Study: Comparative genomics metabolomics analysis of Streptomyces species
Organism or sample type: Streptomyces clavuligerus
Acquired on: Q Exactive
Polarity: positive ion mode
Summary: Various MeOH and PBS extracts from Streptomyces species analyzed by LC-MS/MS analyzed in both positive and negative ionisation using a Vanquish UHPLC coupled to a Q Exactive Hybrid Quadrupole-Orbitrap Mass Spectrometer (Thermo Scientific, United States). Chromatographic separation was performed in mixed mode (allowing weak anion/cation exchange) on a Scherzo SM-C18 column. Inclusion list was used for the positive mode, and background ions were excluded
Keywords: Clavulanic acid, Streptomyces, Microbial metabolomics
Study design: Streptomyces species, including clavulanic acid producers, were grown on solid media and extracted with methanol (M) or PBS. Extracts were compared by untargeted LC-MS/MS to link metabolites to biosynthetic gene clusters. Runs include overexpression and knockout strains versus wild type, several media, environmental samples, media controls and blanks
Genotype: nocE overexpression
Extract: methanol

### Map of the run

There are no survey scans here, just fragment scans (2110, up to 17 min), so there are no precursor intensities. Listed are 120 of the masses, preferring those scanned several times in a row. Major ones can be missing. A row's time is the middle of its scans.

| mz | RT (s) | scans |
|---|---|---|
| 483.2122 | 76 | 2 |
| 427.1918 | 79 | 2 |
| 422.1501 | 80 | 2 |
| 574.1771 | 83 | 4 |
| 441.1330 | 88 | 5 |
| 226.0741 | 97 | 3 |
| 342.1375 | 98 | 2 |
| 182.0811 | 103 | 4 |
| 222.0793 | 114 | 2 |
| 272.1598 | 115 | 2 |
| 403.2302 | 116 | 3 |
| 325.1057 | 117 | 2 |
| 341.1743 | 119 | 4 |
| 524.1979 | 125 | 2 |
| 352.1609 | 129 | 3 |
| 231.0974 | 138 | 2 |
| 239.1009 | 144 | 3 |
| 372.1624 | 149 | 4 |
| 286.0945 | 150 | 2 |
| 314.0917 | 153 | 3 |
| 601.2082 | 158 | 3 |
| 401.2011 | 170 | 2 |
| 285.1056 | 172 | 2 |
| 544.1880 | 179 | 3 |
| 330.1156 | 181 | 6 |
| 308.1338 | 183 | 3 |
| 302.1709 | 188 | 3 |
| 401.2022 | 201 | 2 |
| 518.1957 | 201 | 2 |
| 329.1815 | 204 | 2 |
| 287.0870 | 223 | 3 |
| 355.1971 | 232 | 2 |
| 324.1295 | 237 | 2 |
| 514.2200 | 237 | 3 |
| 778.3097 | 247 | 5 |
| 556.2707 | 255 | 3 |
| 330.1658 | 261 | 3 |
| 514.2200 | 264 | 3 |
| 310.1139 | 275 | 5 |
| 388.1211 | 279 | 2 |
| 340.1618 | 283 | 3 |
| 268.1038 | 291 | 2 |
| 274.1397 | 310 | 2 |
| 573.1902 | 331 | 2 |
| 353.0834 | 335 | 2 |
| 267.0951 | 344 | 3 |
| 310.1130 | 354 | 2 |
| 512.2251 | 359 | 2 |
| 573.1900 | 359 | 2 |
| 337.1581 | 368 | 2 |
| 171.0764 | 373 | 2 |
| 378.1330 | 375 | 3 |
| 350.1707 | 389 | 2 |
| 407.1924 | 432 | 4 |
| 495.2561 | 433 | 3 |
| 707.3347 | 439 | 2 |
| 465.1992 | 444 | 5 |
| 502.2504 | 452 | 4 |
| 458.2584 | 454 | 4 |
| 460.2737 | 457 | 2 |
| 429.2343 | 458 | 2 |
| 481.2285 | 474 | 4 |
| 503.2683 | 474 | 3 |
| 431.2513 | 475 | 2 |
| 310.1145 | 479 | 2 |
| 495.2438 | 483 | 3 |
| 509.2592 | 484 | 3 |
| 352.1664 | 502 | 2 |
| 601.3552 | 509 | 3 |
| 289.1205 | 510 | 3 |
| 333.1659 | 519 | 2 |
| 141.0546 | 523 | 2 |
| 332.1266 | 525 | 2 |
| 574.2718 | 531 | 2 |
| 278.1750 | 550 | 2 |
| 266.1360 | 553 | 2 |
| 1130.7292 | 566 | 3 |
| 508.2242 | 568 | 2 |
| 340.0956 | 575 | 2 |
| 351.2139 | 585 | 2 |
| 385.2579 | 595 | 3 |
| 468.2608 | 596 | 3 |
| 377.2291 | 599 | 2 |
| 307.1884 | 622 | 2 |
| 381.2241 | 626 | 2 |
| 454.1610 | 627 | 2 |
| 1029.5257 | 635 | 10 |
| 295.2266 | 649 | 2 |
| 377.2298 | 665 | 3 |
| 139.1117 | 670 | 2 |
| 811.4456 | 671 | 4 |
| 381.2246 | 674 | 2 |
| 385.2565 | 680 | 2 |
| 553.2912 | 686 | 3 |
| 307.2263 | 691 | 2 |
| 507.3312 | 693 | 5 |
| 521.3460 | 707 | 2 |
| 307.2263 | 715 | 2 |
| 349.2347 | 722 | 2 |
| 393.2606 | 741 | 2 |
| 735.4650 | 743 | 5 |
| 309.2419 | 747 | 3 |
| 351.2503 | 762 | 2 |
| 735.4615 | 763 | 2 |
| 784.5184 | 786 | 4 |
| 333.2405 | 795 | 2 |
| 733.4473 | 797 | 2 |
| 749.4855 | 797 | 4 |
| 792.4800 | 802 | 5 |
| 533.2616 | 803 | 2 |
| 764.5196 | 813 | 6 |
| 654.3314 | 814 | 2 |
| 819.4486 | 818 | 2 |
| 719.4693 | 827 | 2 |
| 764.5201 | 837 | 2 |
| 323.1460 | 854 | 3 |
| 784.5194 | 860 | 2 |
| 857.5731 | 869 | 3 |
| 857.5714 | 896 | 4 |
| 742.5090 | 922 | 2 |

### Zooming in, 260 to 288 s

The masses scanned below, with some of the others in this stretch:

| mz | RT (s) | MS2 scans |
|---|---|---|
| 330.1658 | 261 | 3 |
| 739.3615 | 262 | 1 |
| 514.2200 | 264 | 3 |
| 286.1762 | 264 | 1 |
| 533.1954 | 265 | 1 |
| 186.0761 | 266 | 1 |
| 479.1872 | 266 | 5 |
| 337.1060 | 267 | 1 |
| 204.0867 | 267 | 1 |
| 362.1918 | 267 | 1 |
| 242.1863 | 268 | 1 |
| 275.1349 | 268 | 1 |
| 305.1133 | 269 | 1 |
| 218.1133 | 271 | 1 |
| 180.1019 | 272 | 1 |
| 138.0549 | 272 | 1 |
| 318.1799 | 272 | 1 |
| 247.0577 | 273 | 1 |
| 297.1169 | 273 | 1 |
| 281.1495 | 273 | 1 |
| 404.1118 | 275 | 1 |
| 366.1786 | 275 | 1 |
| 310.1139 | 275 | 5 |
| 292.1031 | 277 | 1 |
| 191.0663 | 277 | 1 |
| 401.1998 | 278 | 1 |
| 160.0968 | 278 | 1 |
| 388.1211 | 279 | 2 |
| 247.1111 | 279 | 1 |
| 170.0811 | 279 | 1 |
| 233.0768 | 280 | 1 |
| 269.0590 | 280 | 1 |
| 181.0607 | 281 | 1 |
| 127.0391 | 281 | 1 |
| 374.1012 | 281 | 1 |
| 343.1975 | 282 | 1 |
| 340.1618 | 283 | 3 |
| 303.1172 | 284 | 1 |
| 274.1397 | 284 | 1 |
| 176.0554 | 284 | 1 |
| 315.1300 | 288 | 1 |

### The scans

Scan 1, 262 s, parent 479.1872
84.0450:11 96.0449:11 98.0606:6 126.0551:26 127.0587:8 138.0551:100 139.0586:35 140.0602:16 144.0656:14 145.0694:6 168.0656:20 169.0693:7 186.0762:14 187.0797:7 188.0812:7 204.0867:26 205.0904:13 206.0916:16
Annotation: [M+H-H2O]+ of C19H32N2O13; probably (NAG)(NAM)-None, CC(=O)NC1C(OC2C(CO)OC(O)C(NC(C)=O)C2OC(C)C(=O)O)OC(CO)C(O)C1O or a near isomer. Confidence 0.78. Likely class: Organooxygen compounds.
Assigned peaks: m/z 84.0450 C4H6NO+ | m/z 96.0449 C5H6NO+ | m/z 98.0606 C5H8NO+ | m/z 126.0551 C6H8NO2+ | m/z 138.0551 C7H8NO2+ | m/z 144.0656 C6H10NO3+ | m/z 168.0656 C8H10NO3+ | m/z 186.0762 C8H12NO4+ | m/z 204.0867 C8H14NO5+
Chance of each structure: (NAG)(NAM)-None, CC(=O)NC1C(OC2C(CO)OC(O)C(NC(C)=O)C2OC(C)C(=O)O)OC(CO)C(O)C1O as [M+H-H2O]+ 12% | (NAG)(anNAM)-None, CC(=O)NC1C(OC2C3COC(O3)C(NC(C)=O)C2OC(C)C(=O)O)OC(CO)C(O)C1O as [M+H]+ 4% | none of these 84%

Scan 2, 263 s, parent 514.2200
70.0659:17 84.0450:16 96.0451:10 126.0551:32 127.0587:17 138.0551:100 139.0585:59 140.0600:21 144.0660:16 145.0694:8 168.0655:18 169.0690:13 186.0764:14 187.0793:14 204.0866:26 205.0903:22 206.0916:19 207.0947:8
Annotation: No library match. No confident formula. By mass alone: 168.0655 C8H10NO3+, 144.0660 C6H10NO3+, 138.0551 C7H8NO2+, 126.0551 C6H8NO2+, 96.0451 C5H6NO+, 84.0450 C4H6NO+.

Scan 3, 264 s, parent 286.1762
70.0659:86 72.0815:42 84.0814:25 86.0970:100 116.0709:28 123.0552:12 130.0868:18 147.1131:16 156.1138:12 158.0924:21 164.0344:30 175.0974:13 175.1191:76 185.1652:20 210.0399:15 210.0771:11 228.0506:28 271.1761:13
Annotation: C13H24N3O4+; most likely C13H23N3O4 as [M+H]+. No structure assigned. Confidence 0.94.
Assigned peaks: m/z 70.0659 C4H8N+ | m/z 72.0815 C4H10N+ | m/z 84.0814 C5H10N+ | m/z 86.0970 C5H12N+ | m/z 116.0709 C5H10NO2+ loss of C8H14N2O2 | m/z 123.0552 C6H7N2O+ loss of C7H17NO3 | m/z 130.0868 C6H12NO2+ loss of C7H12N2O2 | m/z 147.1131 C6H15N2O2+ loss of C7H9NO2 | m/z 156.1138 C7H14N3O+ loss of C6H10O3 | m/z 158.0924 C6H12N3O2+ loss of C7H12O2 | m/z 175.0974 C8H15O4+ loss of C5H9N3 | m/z 185.1652 C10H21N2O+ loss of C3H3NO3

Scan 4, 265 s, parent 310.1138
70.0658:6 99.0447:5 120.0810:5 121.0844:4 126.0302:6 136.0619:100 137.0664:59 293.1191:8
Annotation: Tentative composition C12H16N5O5+. Confidence 0.68.
Assigned peaks: m/z 70.0658 C4H8N+ | m/z 99.0447 C5H7O2+ | m/z 120.0810 C8H10N+ loss of C4H6N4O5 | m/z 126.0302 C4H4N3O2+ loss of C8H12N2O3 | m/z 136.0619 C5H6N5+ loss of C7H10O5
Chance of each structure for C12H15N5O5 [M+H]+: CC(=O)OCC1OC(n2cnc3c(N)ncnc32)C(O)C1O 16% | CC(=O)Nc1ncnc2c1ncn2C1OC(CO)C(O)C1O 4% | none of these 80%

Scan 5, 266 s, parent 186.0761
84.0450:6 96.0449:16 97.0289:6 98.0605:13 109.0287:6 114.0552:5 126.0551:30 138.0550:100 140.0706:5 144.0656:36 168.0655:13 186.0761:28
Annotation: Composition C8H12NO4+; not identified further. Confidence 1.00. Likely class: Organooxygen compounds.
Assigned peaks: m/z 84.0450 C4H6NO+ loss of C4H6O3 | m/z 96.0449 C5H6NO+ loss of C3H6O3 | m/z 97.0289 C5H5O2+ loss of C3H7NO2 | m/z 98.0605 C5H8NO+ loss of C3H4O3 | m/z 109.0287 C6H5O2+ loss of C2H7NO2 | m/z 114.0552 C5H8NO2+ loss of C3H4O2 | m/z 126.0551 C6H8NO2+ loss of C2H4O2 | m/z 138.0550 C7H8NO2+ loss of CH4O2 | m/z 140.0706 C7H10NO2+ loss of CH2O2 | m/z 144.0656 C6H10NO3+ loss of C2H2O | m/z 168.0655 C8H10NO3+ loss of H2O | m/z 186.0761 precursor

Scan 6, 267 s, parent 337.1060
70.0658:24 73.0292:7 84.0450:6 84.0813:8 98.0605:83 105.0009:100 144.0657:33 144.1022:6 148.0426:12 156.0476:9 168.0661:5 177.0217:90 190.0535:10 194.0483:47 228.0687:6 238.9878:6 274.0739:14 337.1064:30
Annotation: C12H21N2O7S+; most likely C12H20N2O7S as [M+H]+. No structure assigned. Confidence 0.97. Likely class: Carboxylic acids and derivatives.
Assigned peaks: m/z 70.0658 C4H8N+ | m/z 73.0292 C3H5O2+ | m/z 84.0450 C4H6NO+ | m/z 84.0813 C5H10N+ | m/z 98.0605 C5H8NO+ | m/z 105.0009 C3H5O2S+ | m/z 144.0657 C6H10NO3+ loss of C6H11NO4S | m/z 144.1022 C7H14NO2+ loss of C5H7NO5S | m/z 148.0426 C5H10NO2S+ loss of C7H11NO5 | m/z 156.0476 C7H10NOS+ loss of C5H11NO6 | m/z 168.0661 C8H10NO3+ loss of C4H11NO4S | m/z 177.0217 C6H9O4S+ loss of C6H12N2O3 | m/z 190.0535 C7H12NO3S+ loss of C5H9NO4 | m/z 194.0483 C6H12NO4S+ loss of C6H9NO3 | m/z 228.0687 C10H14NO3S+ loss of C2H7NO4 | m/z 337.1064 precursor
Chance of each structure for C12H20N2O7S [M+H]+: NC(CCCC(=O)NC(CSCCC(=O)O)C(=O)O)C(=O)O (in silico) 19% | none of these 81%

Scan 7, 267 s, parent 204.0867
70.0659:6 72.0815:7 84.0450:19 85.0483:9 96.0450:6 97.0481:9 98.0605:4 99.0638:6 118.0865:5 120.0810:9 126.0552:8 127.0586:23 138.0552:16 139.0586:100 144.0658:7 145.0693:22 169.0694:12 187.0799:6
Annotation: Composition C8H14NO5+; not identified further. May be an in-source fragment.

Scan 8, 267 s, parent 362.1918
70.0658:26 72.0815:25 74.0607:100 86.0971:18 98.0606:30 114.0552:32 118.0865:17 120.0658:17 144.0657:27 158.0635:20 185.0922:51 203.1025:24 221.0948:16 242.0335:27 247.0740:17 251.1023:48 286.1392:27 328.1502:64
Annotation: C15H28N3O7+; most likely C15H27N3O7 as [M+H]+. No structure assigned. Confidence 0.77.
Assigned peaks: m/z 70.0658 C4H8N+ | m/z 72.0815 C4H10N+ | m/z 74.0607 C3H8NO+ | m/z 86.0971 C5H12N+ | m/z 98.0606 C5H8NO+ | m/z 114.0552 C5H8NO2+ | m/z 118.0865 C5H12NO2+ | m/z 120.0658 C4H10NO3+ | m/z 144.0657 C6H10NO3+ | m/z 185.0922 C8H13N2O3+ loss of C7H15NO4 | m/z 203.1025 C8H15N2O4+ loss of C7H13NO3 | m/z 251.1023 C12H15N2O4+ | m/z 328.1502 C14H22N3O6+

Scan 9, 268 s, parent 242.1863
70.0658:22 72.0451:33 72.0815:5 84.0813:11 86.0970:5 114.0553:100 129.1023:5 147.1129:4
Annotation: Composition C12H24N3O2+; not identified further. A better scan would help confirm this. Confidence 0.93.
Assigned peaks: m/z 70.0658 C4H8N+ loss of C8H16N2O2 | m/z 72.0451 C3H6NO+ loss of C9H18N2O | m/z 72.0815 C4H10N+ loss of C8H14N2O2 | m/z 84.0813 C5H10N+ loss of C7H14N2O2 | m/z 86.0970 C5H12N+ loss of C7H12N2O2 | m/z 114.0553 C5H8NO2+ loss of C7H16N2 | m/z 129.1023 C6H13N2O+ loss of C6H11NO | m/z 147.1129 C6H15N2O2+ loss of C6H9N
Chance of each structure for C12H23N3O2 [M+H]+: 3-(4-aminobutyl)-6-(2-methylpropyl)piperazine-2,5-dione, CC(C)CC1NC(=O)C(CCCCN)NC1=O 33% | 3-(4-aminobutyl)-6-[(2S)-butan-2-yl]piperazine-2,5-dione, CCC(C)C1NC(=O)C(CCCCN)NC1=O (in silico) 8% | none of these 59%

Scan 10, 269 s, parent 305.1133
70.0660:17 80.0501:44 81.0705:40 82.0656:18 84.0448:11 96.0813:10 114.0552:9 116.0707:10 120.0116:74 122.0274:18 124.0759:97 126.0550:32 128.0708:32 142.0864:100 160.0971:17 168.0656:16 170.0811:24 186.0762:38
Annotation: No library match. No confident formula. By mass alone: 170.0811 C8H12NO3+, 168.0656 C8H10NO3+, 142.0864 C7H12NO2+, 128.0708 C6H10NO2+, 126.0550 C6H8NO2+, 124.0759 C7H10NO+, 116.0707 C5H10NO2+, 114.0552 C5H8NO2+, 96.0813 C6H10N+, 84.0448 C4H6NO+, 82.0656 C5H8N+, 81.0705 C6H9+, 80.0501 C5H6N+.

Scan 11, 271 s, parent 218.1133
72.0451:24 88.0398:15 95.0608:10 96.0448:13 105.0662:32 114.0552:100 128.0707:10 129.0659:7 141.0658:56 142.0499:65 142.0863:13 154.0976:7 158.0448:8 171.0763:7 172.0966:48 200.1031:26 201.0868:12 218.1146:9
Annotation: C8H16N3O4+; most likely C8H15N3O4 as [M+H]+. No structure assigned. Confidence 0.98.
Assigned peaks: m/z 72.0451 C3H6NO+ loss of C5H10N2O3 | m/z 88.0398 C3H6NO2+ loss of C5H10N2O2 | m/z 95.0608 C5H7N2+ loss of C3H9NO4 | m/z 96.0448 C5H6NO+ loss of C3H10N2O3 | m/z 105.0662 C3H9N2O2+ loss of C5H7NO2 | m/z 114.0552 C5H8NO2+ loss of C3H8N2O2 | m/z 128.0707 C6H10NO2+ loss of C2H6N2O2 | m/z 129.0659 C5H9N2O2+ loss of C3H7NO2 | m/z 141.0658 C6H9N2O2+ loss of C2H7NO2 | m/z 142.0499 C6H8NO3+ loss of C2H8N2O | m/z 142.0863 C7H12NO2+ loss of CH4N2O2 | m/z 154.0976 C7H12N3O+ loss of CH2O2 + H2O | m/z 158.0448 C6H8NO4+ loss of C2H8N2 | m/z 171.0763 C7H11N2O3+ loss of CH5NO | m/z 200.1031 C8H14N3O3+ loss of H2O | m/z 201.0868 C8H13N2O4+ loss of NH3 | m/z 218.1146 precursor

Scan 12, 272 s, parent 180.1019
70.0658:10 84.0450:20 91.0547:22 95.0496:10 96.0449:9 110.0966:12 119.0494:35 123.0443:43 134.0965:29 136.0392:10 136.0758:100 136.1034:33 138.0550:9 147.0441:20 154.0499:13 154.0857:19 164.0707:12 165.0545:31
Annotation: C10H14NO2+; most likely C10H13NO2 as [M+H]+. No structure assigned. Confidence 0.80.
Assigned peaks: m/z 70.0658 C4H8N+ loss of C6H6O2 | m/z 84.0450 C4H6NO+ loss of C6H8O | m/z 91.0547 C7H7+ loss of C3H7NO2 | m/z 95.0496 C6H7O+ loss of C4H7NO | m/z 96.0449 C5H6NO+ loss of C5H8O | m/z 110.0966 C7H12N+ loss of C3H2O2 | m/z 119.0494 C8H7O+ loss of C2H7NO | m/z 123.0443 C7H7O2+ loss of C3H7N | m/z 134.0965 C9H12N+ loss of CH2O2 | m/z 136.0392 C7H6NO2+ loss of C3H8 | m/z 136.0758 C8H10NO+ loss of C2H4O | m/z 138.0550 C7H8NO2+ loss of C3H6 | m/z 154.0857 C8H12NO2+ loss of C2H2 | m/z 164.0707 C9H10NO2+ loss of CH4

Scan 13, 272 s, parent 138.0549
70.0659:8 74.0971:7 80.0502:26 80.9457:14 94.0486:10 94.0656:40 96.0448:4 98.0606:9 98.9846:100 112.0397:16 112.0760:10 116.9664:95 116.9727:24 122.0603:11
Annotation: Composition C7H8NO2+; not identified further. May be an in-source fragment. Some main peaks are unassigned, so the spectrum may be mixed.

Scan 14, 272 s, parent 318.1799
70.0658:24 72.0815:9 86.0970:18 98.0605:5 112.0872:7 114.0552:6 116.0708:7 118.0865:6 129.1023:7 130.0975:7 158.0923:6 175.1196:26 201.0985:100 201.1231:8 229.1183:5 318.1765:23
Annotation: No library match. No confident formula. By mass alone: 158.0923 C6H12N3O2+, 130.0975 C5H12N3O+, 129.1023 C6H13N2O+, 118.0865 C5H12NO2+, 116.0708 C5H10NO2+, 114.0552 C5H8NO2+, 112.0872 C5H10N3+, 86.0970 C5H12N+, 72.0815 C4H10N+, 70.0658 C4H8N+.

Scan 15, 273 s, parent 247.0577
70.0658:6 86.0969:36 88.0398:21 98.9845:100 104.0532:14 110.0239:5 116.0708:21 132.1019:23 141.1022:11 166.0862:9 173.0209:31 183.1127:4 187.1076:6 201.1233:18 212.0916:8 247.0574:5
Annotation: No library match. No confident formula. By mass alone: 116.0708 C5H10NO2+, 88.0398 C3H6NO2+, 86.0969 C5H12N+.

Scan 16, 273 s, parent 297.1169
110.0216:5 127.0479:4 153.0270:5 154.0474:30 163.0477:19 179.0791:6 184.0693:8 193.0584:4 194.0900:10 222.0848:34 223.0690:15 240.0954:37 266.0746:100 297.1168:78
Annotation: Tentative composition C10H18N4NaO5+. Confidence 0.65.
Assigned peaks: m/z 110.0216 C3H5NNaO2+ loss of C7H13N3O3 | m/z 127.0479 C3H8N2NaO2+ loss of C7H10N2O3 | m/z 153.0270 C4H6N2NaO3+ loss of C6H12N2O2 | m/z 154.0474 C5H9NNaO3+ loss of C5H9N3O2 | m/z 163.0477 C6H8N2NaO2+ loss of C4H10N2O3 | m/z 179.0791 C7H12N2NaO2+ loss of C3H6N2O3 | m/z 184.0693 C5H11N3NaO3+ loss of C5H7NO2 | m/z 193.0584 C7H10N2NaO3+ loss of C3H8N2O2 | m/z 194.0900 C7H13N3NaO2+ loss of C3H5NO3 | m/z 222.0848 C8H13N3NaO3+ loss of C2H5NO2 | m/z 223.0690 C8H12N2NaO4+ loss of C2H6N2O | m/z 240.0954 C8H15N3NaO4+ loss of C2H3NO | m/z 266.0746 C9H13N3NaO5+ loss of CH5N | m/z 297.1168 precursor
Chance of each structure for C10H18N4O5 [M+Na]+: CNC(=O)NCC(NC(=O)CCNC(C)=O)C(=O)O (in silico) 13% | none of these 87%

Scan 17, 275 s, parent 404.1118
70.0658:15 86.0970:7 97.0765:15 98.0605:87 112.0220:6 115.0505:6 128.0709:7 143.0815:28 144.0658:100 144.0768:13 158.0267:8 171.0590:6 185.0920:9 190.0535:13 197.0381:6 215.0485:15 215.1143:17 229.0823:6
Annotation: C15H22N3O8S+; most likely C15H21N3O8S as [M+H]+. No structure assigned. Confidence 0.97.
Assigned peaks: m/z 70.0658 C4H8N+ | m/z 86.0970 C5H12N+ | m/z 97.0765 C5H9N2+ | m/z 98.0605 C5H8NO+ | m/z 112.0220 C5H6NS+ | m/z 115.0505 C4H7N2O2+ | m/z 128.0709 C6H10NO2+ | m/z 143.0815 C6H11N2O2+ | m/z 144.0658 C6H10NO3+ | m/z 144.0768 C5H10N3O2+ | m/z 158.0267 C6H8NO2S+ | m/z 171.0590 C7H11N2OS+ | m/z 185.0920 C8H13N2O3+ | m/z 190.0535 C7H12NO3S+ | m/z 197.0381 C8H9N2O2S+ | m/z 215.0485 C8H11N2O3S+ loss of C7H11NO5 | m/z 229.0823 C9H13N2O5+ loss of C6H9NO3S
Chance of each structure for C15H21N3O8S [M+H]+: COC1(NC(=O)CCCC(N)C(=O)O)C(=O)N2C(C(=O)O)=C(CO)CSC21 44% | none of these 56%

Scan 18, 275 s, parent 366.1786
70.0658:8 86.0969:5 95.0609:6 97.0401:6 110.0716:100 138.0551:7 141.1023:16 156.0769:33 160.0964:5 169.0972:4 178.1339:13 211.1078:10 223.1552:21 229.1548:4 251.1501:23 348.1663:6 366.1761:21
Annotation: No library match. Candidate ion formulas, none certain: C14H29N3O6P+, score 0.79. The first would be C14H28N3O6P as [M+H]+. If C14H29N3O6P+: assigned product ions: 229.1548 C11H21N2O3+, 211.1078 C10H15N2O3+, 178.1339 C10H16N3+, 169.0972 C8H13N2O2+, 160.0964 C7H14NO3+, 156.0769 C6H10N3O2+, 141.1023 C7H13N2O+, 138.0551 C7H8NO2+, 110.0716 C5H8N3+, 97.0401 C4H5N2O+, 95.0609 C5H7N2+, 86.0969 C5H12N+, 70.0658 C4H8N+.

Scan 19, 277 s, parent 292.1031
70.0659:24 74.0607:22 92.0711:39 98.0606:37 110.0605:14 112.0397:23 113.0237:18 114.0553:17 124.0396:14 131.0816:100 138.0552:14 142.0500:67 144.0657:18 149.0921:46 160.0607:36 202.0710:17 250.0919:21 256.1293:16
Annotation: Tentative composition C11H18NO8+. A better scan would help confirm this. Confidence 0.83.
Assigned peaks: m/z 70.0659 C4H8N+ | m/z 74.0607 C3H8NO+ | m/z 92.0711 C3H10NO2+ | m/z 98.0606 C5H8NO+ loss of C6H10O7 | m/z 110.0605 C6H8NO+ loss of C5H10O7 | m/z 112.0397 C5H6NO2+ loss of C6H12O6 | m/z 113.0237 C5H5O3+ loss of C6H13NO5 | m/z 114.0553 C5H8NO2+ loss of C6H10O6 | m/z 124.0396 C6H6NO2+ loss of C5H12O6 | m/z 138.0552 C7H8NO2+ loss of C4H10O6 | m/z 142.0500 C6H8NO3+ loss of C5H10O5 | m/z 144.0657 C6H10NO3+ loss of C5H8O5 | m/z 160.0607 C6H10NO4+ loss of C5H8O4 | m/z 202.0710 C8H12NO5+ loss of C3H6O3 | m/z 250.0919 C9H16NO7+ loss of C2H2O
Chance of each structure for C11H17NO8 [M+H]+: CC(=O)OC(C)C(NC(CCC(=O)O)C(=O)O)C(=O)O 8% | O=C(O)CCCC(NC(CCC(=O)O)C(=O)O)C(=O)O 3% | none of these 89%

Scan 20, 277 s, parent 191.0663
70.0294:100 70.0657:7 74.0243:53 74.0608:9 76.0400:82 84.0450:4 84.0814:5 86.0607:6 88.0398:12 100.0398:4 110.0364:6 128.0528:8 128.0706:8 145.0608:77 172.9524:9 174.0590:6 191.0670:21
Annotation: Composition C6H11N2O5+; not identified further. May be an in-source fragment. Confidence 1.00.
Assigned peaks: m/z 70.0294 C3H4NO+ loss of C3H7NO4 | m/z 70.0657 C4H8N+ loss of C2H3NO5 | m/z 74.0243 C2H4NO2+ loss of C4H7NO3 | m/z 74.0608 C3H8NO+ loss of C3H3NO4 | m/z 76.0400 C2H6NO2+ loss of C4H5NO3 | m/z 84.0450 C4H6NO+ loss of C2H5NO4 | m/z 84.0814 C5H10N+ loss of CHNO5 | m/z 86.0607 C4H8NO+ loss of C2H3NO4 | m/z 88.0398 C3H6NO2+ loss of C3H5NO3 | m/z 100.0398 C4H6NO2+ loss of C2H5NO3 | m/z 145.0608 C5H9N2O3+ loss of CH2O2 | m/z 191.0670 precursor

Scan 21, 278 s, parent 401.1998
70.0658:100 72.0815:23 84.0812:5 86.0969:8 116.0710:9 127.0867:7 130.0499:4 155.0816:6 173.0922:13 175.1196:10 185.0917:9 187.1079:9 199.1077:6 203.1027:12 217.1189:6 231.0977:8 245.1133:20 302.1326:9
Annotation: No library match. No confident formula. By mass alone: 173.0922 C7H13N2O3+, 155.0816 C7H11N2O2+, 127.0867 C6H11N2O+, 116.0710 C5H10NO2+, 86.0969 C5H12N+, 70.0658 C4H8N+.

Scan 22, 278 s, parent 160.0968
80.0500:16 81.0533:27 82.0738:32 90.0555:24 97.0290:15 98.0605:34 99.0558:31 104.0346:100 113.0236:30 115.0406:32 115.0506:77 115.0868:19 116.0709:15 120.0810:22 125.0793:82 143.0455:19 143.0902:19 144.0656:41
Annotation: C7H14NO3+; most likely C7H13NO3 as [M+H]+. No structure assigned. Some main peaks are unassigned, so the spectrum may be mixed.

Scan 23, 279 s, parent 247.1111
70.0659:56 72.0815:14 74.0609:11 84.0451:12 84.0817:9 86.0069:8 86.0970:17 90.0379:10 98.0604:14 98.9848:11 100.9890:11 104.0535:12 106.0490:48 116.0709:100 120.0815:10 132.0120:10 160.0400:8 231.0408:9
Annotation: [M+H]+ of C10H18N2O3S; a weak lead is Methionylproline, CSCCC(N)C(=O)N1CCCC1C(=O)O or something close to it. Confidence 0.67. Likely class: Carboxylic acids and derivatives. A better scan would help confirm this.
Assigned peaks: m/z 70.0659 C4H8N+ loss of C6H11NO3S | m/z 72.0815 C4H10N+ loss of C6H9NO3S | m/z 74.0609 C3H8NO+ loss of C7H11NO2S | m/z 84.0451 C4H6NO+ loss of C6H13NO2S | m/z 84.0817 C5H10N+ loss of C5H9NO3S | m/z 86.0069 C3H4NS+ loss of C7H15NO3 | m/z 86.0970 C5H12N+ loss of C5H7NO3S | m/z 90.0379 C3H8NS+ loss of C7H11NO3 | m/z 98.0604 C5H8NO+ loss of C5H11NO2S | m/z 104.0535 C4H10NS+ loss of C6H9NO3 | m/z 116.0709 C5H10NO2+ loss of C5H9NOS | m/z 120.0815 C8H10N+ | m/z 132.0120 C4H6NO2S+ loss of C6H13NO

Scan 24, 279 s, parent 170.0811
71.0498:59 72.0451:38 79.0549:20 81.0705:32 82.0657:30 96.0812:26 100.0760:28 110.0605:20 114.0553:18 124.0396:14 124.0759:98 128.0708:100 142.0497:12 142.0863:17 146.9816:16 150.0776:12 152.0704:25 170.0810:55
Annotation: Composition C8H12NO3+; not identified further. Confidence 1.00.
Assigned peaks: m/z 71.0498 C4H7O+ loss of C4H5NO2 | m/z 72.0451 C3H6NO+ loss of C5H6O2 | m/z 79.0549 C6H7+ loss of C2H5NO3 | m/z 81.0705 C6H9+ loss of C2H3NO3 | m/z 82.0657 C5H8N+ loss of C3H4O3 | m/z 96.0812 C6H10N+ loss of C2H2O3 | m/z 100.0760 C5H10NO+ loss of C3H2O2 | m/z 110.0605 C6H8NO+ loss of C2H4O2 | m/z 114.0553 C5H8NO2+ loss of C3H4O | m/z 124.0396 C6H6NO2+ loss of C2H6O | m/z 124.0759 C7H10NO+ loss of CH2O2 | m/z 128.0708 C6H10NO2+ loss of C2H2O | m/z 142.0497 C6H8NO3+ loss of C2H4 | m/z 142.0863 C7H12NO2+ loss of CO | m/z 152.0704 C8H10NO2+ loss of H2O | m/z 170.0810 precursor

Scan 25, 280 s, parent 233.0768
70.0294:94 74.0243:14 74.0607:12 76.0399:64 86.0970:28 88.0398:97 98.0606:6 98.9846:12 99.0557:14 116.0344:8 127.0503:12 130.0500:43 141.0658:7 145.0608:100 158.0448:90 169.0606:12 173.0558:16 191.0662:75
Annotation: C8H13N2O6+; most likely C8H12N2O6 as [M+H]+. No structure assigned. Confidence 0.99. Likely class: Carboxylic acids and derivatives.
Assigned peaks: m/z 70.0294 C3H4NO+ loss of C5H9NO5 | m/z 74.0243 C2H4NO2+ loss of C6H9NO4 | m/z 74.0607 C3H8NO+ loss of C5H5NO5 | m/z 76.0399 C2H6NO2+ loss of C6H7NO4 | m/z 86.0970 C5H12N+ loss of C3HNO6 | m/z 88.0398 C3H6NO2+ loss of C5H7NO4 | m/z 98.0606 C5H8NO+ loss of C3H5NO5 | m/z 99.0557 C4H7N2O+ loss of C4H6O5 | m/z 116.0344 C4H6NO3+ loss of C4H7NO3 | m/z 127.0503 C5H7N2O2+ loss of C3H6O4 | m/z 130.0500 C5H8NO3+ loss of C3H5NO3 | m/z 141.0658 C6H9N2O2+ loss of C2H4O4 | m/z 145.0608 C5H9N2O3+ loss of C3H4O3 | m/z 158.0448 C6H8NO4+ loss of C2H5NO2 | m/z 169.0606 C7H9N2O3+ loss of CH2O2 + H2O | m/z 173.0558 C6H9N2O4+ loss of C2H4O2 | m/z 191.0662 C6H11N2O5+ loss of C2H2O
Chance of each structure for C8H12N2O6 [M+H]+: 3-acetamido-4-(carboxymethylamino)-4-oxobutanoic acid, CC(=O)NC(CC(=O)O)C(=O)NCC(=O)O 20% | CC(=O)NC(CC(=O)NCC(=O)O)C(=O)O (in silico) 11% | none of these 69%

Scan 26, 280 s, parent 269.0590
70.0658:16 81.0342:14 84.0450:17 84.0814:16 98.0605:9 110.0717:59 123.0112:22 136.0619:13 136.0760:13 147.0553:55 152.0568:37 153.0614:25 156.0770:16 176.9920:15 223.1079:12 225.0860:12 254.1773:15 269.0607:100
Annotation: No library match. No confident formula. By mass alone: 147.0553 C8H7N2O+, 136.0760 C8H10NO+, 98.0605 C5H8NO+, 84.0814 C5H10N+, 84.0450 C4H6NO+.

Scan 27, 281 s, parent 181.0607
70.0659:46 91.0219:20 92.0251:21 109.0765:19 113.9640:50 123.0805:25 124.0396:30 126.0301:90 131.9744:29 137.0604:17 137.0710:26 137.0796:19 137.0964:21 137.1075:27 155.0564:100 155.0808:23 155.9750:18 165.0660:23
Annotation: Tentative composition C8H9N2O3+.

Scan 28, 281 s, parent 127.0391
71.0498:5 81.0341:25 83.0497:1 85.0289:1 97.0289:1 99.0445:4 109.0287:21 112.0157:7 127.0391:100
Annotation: Composition C6H7O3+; not identified further. Confidence 1.00.
Assigned peaks: m/z 71.0498 C4H7O+ loss of C2O2 | m/z 81.0341 C5H5O+ loss of CH2O2 | m/z 83.0497 C5H7O+ loss of CO2 | m/z 85.0289 C4H5O2+ loss of C2H2O | m/z 97.0289 C5H5O2+ loss of CH2O | m/z 99.0445 C5H7O2+ loss of CO | m/z 109.0287 C6H5O2+ loss of H2O | m/z 112.0157 C5H4O3+• | m/z 127.0391 precursor

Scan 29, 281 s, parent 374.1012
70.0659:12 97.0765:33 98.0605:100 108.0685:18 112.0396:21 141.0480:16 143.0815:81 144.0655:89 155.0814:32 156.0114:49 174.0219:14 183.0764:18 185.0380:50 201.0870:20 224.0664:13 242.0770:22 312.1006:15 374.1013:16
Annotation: [M+H]+ of C14H19N3O7S; a weak lead is Deacetylcephalosporin C, NC(CCCC(=O)NC1C(=O)N2C(C(=O)O)=C(CO)CSC12)C(=O)O or something close to it. Confidence 0.50. Likely class: Lactams.
Assigned peaks: m/z 70.0659 C4H8N+ | m/z 97.0765 C5H9N2+ | m/z 98.0605 C5H8NO+ | m/z 108.0685 C6H8N2+• | m/z 112.0396 C5H6NO2+ | m/z 141.0480 C6H9N2S+ | m/z 143.0815 C6H11N2O2+ | m/z 144.0655 C6H10NO3+ | m/z 155.0814 C7H11N2O2+ | m/z 156.0114 C6H6NO2S+ | m/z 174.0219 C6H8NO3S+ | m/z 183.0764 C8H11N2O3+ loss of C6H9NO4S | m/z 185.0380 C7H9N2O2S+ loss of C7H11NO5 | m/z 201.0870 C8H13N2O4+ loss of C6H7NO3S | m/z 224.0664 C9H10N3O4+ loss of C5H10O3S | m/z 242.0770 C9H12N3O5+ loss of C5H8O2S | m/z 374.1013 precursor
Chance of each structure for C14H19N3O7S [M+H]+: Deacetylcephalosporin C, NC(CCCC(=O)NC1C(=O)N2C(C(=O)O)=C(CO)CSC12)C(=O)O 28% | C=C1CSC(C(NC(=O)CCCC(N)C(=O)O)C(=O)O)N=C1C(=O)O 4% | none of these 68%

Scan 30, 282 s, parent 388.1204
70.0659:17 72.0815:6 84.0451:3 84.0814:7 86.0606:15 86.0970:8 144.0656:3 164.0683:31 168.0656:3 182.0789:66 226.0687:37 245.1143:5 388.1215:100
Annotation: C14H23NNaO10+; most likely C14H23NO10 as [M+Na]+. No structure assigned. Confidence 0.88.
Assigned peaks: m/z 70.0659 C4H8N+ | m/z 72.0815 C4H10N+ | m/z 84.0451 C4H6NO+ | m/z 84.0814 C5H10N+ | m/z 86.0606 C4H8NO+ | m/z 86.0970 C5H12N+ | m/z 144.0656 C6H10NO3+ | m/z 164.0683 C7H11NNaO2+ | m/z 168.0656 C8H10NO3+ | m/z 182.0789 C7H13NNaO3+ | m/z 226.0687 C8H13NNaO5+ loss of C6H10O5 | m/z 388.1215 precursor

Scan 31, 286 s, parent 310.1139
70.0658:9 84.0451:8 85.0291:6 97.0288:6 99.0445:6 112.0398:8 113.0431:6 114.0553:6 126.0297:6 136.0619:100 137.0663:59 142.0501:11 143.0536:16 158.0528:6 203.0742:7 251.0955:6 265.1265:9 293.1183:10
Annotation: Tentative composition C12H16N5O5+. Confidence 0.68.
Assigned peaks: m/z 70.0658 C4H8N+ | m/z 84.0451 C4H6NO+ | m/z 85.0291 C4H5O2+ | m/z 97.0288 C5H5O2+ | m/z 99.0445 C5H7O2+ | m/z 112.0398 C5H6NO2+ loss of C7H10N4O3 | m/z 114.0553 C5H8NO2+ loss of C7H8N4O3 | m/z 126.0297 C4H4N3O2+ loss of C8H12N2O3 | m/z 136.0619 C5H6N5+ loss of C7H10O5 | m/z 142.0501 C6H8NO3+ loss of C6H8N4O2
Chance of each structure for C12H15N5O5 [M+H]+: CC(=O)OCC1OC(n2cnc3c(N)ncnc32)C(O)C1O 16% | CC(=O)Nc1ncnc2c1ncn2C1OC(CO)C(O)C1O 4% | none of these 80%

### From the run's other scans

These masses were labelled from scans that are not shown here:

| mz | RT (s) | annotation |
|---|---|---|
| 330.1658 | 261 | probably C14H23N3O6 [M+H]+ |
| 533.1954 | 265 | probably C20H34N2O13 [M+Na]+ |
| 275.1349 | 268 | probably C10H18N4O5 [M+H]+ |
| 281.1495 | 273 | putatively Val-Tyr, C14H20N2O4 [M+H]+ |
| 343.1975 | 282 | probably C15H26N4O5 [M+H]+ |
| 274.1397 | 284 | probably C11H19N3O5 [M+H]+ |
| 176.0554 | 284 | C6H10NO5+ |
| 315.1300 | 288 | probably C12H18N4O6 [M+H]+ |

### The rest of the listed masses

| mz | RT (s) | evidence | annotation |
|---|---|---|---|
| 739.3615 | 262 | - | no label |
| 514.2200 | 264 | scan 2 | no label |
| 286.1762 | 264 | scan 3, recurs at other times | probably C13H23N3O4 [M+H]+ (perhaps background, or a peak's tail) |
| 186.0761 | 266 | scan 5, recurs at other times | C8H12NO4+ (perhaps background, or a peak's tail) |
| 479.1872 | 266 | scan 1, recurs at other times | likely (NAG)(NAM)-None or an isomer, C19H32N2O13 [M+H-H2O]+ (perhaps background, or a peak's tail) |
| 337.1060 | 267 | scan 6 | probably C12H20N2O7S [M+H]+ |
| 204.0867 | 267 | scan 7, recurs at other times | probably C8H14NO5+ (perhaps background, or a peak's tail) |
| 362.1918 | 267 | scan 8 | probably C15H27N3O7 [M+H]+ |
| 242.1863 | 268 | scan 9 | probably C12H24N3O2+ |
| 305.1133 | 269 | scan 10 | no label |
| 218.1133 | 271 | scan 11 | probably C8H15N3O4 [M+H]+ |
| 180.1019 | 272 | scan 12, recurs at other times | probably C10H13NO2 [M+H]+ (perhaps background, or a peak's tail) |
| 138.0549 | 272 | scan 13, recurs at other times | probably C7H8NO2+ (the spectrum may be mixed) (perhaps background, or a peak's tail) |
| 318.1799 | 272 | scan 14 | no label |
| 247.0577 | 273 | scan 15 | no label |
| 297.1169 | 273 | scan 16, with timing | probably [M+Na]+ of the molecule that gives 275.1349 (C10H18N4O5) |
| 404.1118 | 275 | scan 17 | probably C15H21N3O8S [M+H]+ |
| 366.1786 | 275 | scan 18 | no label |
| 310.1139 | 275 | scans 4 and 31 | tentatively C12H16N5O5+ |
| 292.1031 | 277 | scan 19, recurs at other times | tentatively C11H18NO8+ (perhaps background, or a peak's tail) |
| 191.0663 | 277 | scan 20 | C6H11N2O5+ |
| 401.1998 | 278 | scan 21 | no label |
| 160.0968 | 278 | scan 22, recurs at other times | probably C7H13NO3 [M+H]+ (the spectrum may be mixed) (perhaps background, or a peak's tail) |
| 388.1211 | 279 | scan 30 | probably C14H23NO10 [M+Na]+ |
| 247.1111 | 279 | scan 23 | tentatively Methionylproline or an isomer, C10H18N2O3S [M+H]+ |
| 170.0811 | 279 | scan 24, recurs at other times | C8H12NO3+ (perhaps background, or a peak's tail) |
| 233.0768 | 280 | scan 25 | probably C8H12N2O6 [M+H]+ |
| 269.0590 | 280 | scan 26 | no label |
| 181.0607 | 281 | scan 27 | tentatively C8H9N2O3+ |
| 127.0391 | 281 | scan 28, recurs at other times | C6H7O3+ (perhaps background, or a peak's tail) |
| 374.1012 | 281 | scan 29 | tentatively Deacetylcephalosporin C or an isomer, C14H19N3O7S [M+H]+ |
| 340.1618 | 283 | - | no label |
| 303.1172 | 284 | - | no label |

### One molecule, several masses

- At 268 s, 2 masses probably come from one molecule, C10H18N4O5: 275.1349 [M+H]+ and 297.1169 [M+Na]+.